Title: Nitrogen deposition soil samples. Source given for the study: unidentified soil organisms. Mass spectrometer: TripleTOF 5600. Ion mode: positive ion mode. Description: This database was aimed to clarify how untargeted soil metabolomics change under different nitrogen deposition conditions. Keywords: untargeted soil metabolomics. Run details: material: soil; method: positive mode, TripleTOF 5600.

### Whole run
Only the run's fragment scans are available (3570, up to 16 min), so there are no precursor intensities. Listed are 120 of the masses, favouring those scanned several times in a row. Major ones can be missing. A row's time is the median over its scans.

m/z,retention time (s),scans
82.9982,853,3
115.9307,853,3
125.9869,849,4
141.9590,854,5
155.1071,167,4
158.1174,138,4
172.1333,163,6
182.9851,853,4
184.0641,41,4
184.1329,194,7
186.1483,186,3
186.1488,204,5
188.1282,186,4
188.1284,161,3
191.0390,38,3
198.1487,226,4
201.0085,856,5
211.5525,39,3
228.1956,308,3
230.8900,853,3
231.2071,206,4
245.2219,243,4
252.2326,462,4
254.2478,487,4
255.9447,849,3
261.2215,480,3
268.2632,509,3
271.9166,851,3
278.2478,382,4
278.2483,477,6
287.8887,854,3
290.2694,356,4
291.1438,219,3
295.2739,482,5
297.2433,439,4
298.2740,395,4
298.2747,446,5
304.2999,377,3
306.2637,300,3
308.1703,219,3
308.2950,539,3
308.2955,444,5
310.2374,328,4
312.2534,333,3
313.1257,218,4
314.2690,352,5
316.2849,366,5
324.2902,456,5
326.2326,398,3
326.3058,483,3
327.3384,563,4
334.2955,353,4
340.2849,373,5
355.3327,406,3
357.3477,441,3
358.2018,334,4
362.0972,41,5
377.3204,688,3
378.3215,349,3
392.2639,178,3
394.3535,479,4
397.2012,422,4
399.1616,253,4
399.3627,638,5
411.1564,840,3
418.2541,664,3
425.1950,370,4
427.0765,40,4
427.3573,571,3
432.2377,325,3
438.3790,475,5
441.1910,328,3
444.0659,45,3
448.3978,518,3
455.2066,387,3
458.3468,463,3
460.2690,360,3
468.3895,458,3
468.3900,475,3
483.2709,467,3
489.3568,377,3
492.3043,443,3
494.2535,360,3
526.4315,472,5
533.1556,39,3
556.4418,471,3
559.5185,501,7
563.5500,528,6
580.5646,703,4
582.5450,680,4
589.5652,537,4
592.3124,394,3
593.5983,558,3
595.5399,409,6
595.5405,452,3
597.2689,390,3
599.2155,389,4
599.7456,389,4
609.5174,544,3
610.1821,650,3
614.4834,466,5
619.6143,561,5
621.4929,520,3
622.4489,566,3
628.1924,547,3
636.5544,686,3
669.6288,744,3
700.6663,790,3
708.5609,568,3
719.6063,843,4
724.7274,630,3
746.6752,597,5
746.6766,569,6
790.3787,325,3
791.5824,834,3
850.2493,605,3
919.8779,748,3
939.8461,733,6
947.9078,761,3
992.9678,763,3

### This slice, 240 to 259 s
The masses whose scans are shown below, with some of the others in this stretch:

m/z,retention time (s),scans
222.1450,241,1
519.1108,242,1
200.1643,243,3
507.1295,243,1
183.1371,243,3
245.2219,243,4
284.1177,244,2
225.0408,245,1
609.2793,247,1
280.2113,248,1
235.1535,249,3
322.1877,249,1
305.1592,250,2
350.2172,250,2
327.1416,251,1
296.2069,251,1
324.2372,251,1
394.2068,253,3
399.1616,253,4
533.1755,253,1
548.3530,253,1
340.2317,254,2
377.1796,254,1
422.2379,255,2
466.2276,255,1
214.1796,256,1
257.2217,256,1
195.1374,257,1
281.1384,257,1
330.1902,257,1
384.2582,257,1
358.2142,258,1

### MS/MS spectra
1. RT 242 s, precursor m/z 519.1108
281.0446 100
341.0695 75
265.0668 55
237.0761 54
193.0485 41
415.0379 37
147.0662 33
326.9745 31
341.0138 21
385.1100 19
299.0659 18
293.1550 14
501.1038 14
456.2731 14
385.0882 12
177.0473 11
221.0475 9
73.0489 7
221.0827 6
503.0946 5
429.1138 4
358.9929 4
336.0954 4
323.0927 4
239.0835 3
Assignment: Losses from the precursor: H2O to 501.1038. Tentative formulas, best first: C20H27N2O10S2+ 0.19. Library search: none.

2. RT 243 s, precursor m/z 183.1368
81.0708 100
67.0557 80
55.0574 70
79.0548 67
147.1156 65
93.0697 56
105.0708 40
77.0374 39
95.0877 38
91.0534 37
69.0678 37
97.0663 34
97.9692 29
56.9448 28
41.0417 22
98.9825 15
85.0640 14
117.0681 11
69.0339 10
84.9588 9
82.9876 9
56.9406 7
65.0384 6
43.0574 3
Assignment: Likely formula C11H18O2 ([M+H]+, ion C11H19O2+).
Peak assignments: 65.0384 C5H5+; 67.0557 C5H7+; 69.0339 C4H5O+; 77.0374 C6H5+; 79.0548 C6H7+; 81.0708 C6H9+; 85.0640 C5H9O+ (loss of C6H10O); 91.0534 C7H7+; 93.0697 C7H9+ (loss of C4H10O2); 97.0663 C6H9O+ (loss of C5H10O); 105.0708 C8H9+; 147.1156 C11H15+ (loss of 2 H2O)

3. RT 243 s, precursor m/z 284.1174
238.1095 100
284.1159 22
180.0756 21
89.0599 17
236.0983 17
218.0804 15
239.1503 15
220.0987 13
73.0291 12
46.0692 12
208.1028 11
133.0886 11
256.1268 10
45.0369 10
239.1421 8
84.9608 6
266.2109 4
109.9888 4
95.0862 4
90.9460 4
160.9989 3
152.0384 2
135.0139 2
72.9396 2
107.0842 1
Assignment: Small ions: 89.0599 C4H9O2+, 73.0291 C3H5O2+. No confident formula. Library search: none.

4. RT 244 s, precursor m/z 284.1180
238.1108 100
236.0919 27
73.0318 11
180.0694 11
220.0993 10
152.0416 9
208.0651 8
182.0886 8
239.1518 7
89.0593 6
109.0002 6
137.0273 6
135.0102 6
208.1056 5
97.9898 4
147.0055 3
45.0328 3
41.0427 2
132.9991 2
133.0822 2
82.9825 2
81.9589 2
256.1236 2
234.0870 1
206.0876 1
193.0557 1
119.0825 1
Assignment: Small ions: 89.0593 C4H9O2+. No confident formula. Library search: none.

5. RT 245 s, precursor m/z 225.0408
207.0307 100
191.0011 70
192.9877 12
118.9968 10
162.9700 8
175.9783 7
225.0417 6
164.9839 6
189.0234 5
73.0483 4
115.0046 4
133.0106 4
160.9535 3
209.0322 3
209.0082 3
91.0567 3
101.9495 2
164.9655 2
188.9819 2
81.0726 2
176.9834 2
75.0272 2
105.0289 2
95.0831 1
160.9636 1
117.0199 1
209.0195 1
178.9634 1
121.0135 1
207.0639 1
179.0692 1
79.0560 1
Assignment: Likely siloxane background ion.

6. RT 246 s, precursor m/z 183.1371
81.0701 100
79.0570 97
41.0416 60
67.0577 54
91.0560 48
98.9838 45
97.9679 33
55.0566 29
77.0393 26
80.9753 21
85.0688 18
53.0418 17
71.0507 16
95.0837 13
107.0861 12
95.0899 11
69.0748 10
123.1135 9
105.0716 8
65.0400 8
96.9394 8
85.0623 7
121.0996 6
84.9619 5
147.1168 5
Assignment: The ion is C11H19O2+. Another ion of the same compound would help confirm this. Much of the strong signal is not assigned to this ion.

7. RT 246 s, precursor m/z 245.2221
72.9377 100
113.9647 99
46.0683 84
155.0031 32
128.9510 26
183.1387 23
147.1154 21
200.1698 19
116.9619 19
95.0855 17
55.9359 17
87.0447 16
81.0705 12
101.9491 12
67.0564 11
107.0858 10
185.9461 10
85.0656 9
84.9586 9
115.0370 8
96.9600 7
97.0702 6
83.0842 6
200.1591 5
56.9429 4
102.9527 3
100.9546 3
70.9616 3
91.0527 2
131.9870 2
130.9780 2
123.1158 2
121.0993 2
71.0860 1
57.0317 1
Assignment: Small ions: 95.0855 C7H11+, 87.0447 C4H7O2+, 83.0842 C6H11+. No confident formula. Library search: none.

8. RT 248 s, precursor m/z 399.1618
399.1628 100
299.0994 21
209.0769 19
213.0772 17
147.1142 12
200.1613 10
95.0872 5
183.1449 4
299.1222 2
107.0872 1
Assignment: Likely formula C17H28O9 ([M+Na]+, ion C17H28NaO9+). Likely class: Carboxylic acids and derivatives. This scan alone may not settle the call.
Ranked candidates for C17H28O9 [M+Na]+: COC(=O)CC(C)OC(=O)CC(C)OC(=O)CC(C)OC(=O)CC(C)O (in silico), p=0.12; none of these, p=0.88
Peak assignments: 209.0769 C9H14NaO4+; 213.0772 C10H13O5+; 399.1628 C17H28NaO9+ precursor

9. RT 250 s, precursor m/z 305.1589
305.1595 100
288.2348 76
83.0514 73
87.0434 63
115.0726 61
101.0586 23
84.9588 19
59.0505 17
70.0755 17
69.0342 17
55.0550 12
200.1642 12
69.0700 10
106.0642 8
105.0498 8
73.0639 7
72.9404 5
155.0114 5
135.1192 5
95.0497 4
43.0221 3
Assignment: Ion formula probably C14H25O7+. This scan alone may not settle the call.

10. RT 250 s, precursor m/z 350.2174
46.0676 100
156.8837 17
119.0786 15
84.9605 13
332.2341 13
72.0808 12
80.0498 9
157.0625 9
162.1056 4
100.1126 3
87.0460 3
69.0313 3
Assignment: Small ions: 80.0498 C5H6N+, 72.0808 C4H10N+. No confident formula. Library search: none.

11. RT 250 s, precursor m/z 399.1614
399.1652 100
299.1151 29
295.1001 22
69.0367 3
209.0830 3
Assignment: Ion formula probably C17H28NaO9+. This scan alone may not settle the call.
Peak assignments: 299.1151 C14H19O7+; 399.1652 C17H28NaO9+ precursor

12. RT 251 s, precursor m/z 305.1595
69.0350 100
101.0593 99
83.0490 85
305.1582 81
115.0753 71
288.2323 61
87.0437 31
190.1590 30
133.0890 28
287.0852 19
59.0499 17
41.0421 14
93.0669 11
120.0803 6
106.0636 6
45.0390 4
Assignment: Likely formula C14H24O7 ([M+H]+, ion C14H25O7+).
Peak assignments: 59.0499 C3H7O+; 69.0350 C4H5O+; 83.0490 C5H7O+; 87.0437 C4H7O2+; 101.0593 C5H9O2+; 115.0753 C6H11O2+; 305.1582 C14H25O7+ precursor

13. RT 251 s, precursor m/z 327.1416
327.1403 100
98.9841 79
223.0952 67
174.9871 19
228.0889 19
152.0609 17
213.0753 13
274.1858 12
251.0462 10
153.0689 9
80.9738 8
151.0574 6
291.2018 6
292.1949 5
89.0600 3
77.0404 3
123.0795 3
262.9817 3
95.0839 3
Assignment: Appears at about the same time as scan 12, and the two masses fit one molecule, C14H24O7, as [M+H]+ there and [M+Na]+ here. That would make the ion C14H24NaO7+.
Peak assignments: 89.0600 C4H9O2+; 327.1403 C14H24NaO7+ precursor

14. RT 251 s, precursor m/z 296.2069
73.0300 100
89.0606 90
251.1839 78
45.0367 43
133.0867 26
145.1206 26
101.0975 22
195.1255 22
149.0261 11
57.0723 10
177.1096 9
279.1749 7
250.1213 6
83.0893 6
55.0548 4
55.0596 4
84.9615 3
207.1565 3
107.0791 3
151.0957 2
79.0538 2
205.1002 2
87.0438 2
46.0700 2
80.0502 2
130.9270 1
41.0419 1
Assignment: Losses from the precursor: CH3NO to 251.1839. Small ions: 101.0975 C6H13O+, 89.0606 C4H9O2+. No confident formula. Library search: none.

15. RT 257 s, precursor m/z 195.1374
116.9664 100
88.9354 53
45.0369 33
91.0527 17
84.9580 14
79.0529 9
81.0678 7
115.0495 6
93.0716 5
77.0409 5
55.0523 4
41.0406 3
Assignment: The ion is C12H19O2+. Another ion of the same compound would help confirm this. Much of the strong signal is not assigned to this ion.

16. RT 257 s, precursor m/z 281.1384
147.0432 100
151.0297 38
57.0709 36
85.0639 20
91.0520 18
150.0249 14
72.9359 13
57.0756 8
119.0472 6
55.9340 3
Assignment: Likely formula C15H20O5 ([M+H]+, ion C15H21O5+). This scan alone may not settle the call.
Peak assignments: 57.0709 C4H9+; 85.0639 C5H9O+; 147.0432 C9H7O2+

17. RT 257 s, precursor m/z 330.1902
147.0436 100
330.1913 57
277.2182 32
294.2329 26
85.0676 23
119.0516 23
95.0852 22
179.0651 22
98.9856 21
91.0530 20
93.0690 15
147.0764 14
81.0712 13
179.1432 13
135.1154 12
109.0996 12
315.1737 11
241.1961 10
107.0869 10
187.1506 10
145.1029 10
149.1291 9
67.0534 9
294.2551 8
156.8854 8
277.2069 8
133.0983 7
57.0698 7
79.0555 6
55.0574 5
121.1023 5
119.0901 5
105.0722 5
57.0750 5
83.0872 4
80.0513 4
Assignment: Small ions: 121.1023 C9H13+, 107.0869 C8H11+, 81.0712 C6H9+, 79.0555 C6H7+, 57.0698 C4H9+. No confident formula. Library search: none.

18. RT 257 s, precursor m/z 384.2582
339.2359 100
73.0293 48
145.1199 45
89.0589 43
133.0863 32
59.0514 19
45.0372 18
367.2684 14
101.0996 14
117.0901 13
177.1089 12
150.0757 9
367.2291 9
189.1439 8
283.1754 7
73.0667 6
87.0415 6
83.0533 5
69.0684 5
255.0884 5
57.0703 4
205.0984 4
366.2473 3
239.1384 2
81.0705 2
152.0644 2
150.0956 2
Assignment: Losses from the precursor: CH3NO to 339.2359. Small ions: 89.0589 C4H9O2+, 73.0293 C3H5O2+. No confident formula. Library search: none.

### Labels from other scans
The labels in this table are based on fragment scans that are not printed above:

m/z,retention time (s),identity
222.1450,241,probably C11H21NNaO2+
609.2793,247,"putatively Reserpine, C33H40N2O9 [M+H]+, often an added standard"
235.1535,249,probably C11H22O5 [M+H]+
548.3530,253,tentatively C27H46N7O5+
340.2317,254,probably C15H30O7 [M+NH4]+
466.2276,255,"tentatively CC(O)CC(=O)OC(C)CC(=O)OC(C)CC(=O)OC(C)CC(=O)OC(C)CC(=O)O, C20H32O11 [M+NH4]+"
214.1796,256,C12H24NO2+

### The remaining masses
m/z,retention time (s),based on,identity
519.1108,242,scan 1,unknown
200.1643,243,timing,probably [M+NH4]+ of the molecule that gives 183.1371 (C11H18O2)
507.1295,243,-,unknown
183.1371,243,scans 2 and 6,probably C11H18O2 [M+H]+
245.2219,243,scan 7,unknown
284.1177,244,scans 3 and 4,unknown
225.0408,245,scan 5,probably a siloxane background ion
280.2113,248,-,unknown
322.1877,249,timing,probably [M+NH4]+ of the molecule that gives 305.1592 (C14H24O7)
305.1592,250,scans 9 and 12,probably C14H24O7 [M+H]+
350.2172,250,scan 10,unknown
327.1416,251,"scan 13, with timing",probably [M+Na]+ of the molecule that gives 305.1592 (C14H24O7)
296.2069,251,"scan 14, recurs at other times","unknown (perhaps background, or a peak's tail)"
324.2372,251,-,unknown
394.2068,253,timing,probably [M+NH4]+ of the molecule that gives 399.1616 (C17H28O9)
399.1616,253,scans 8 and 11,probably C17H28O9 [M+Na]+
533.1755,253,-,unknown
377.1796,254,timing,probably [M+H]+ of the molecule that gives 399.1616 (C17H28O9)
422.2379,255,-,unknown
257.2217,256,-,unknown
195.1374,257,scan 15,probably C12H19O2+ (the spectrum may be mixed)
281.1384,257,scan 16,probably C15H20O5 [M+H]+
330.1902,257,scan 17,unknown
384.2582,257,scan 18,unknown
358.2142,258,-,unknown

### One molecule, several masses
- At 243 s, 2 masses probably come from one molecule, C11H18O2: 183.1371 [M+H]+ and 200.1643 [M+NH4]+.
- At 250 s, 3 masses probably come from one molecule, C14H24O7: 305.1592 [M+H]+, 327.1416 [M+Na]+ and 322.1877 [M+NH4]+.
- At 253 s, 3 masses probably come from one molecule, C17H28O9: 399.1616 [M+Na]+, 377.1796 [M+H]+ and 394.2068 [M+NH4]+.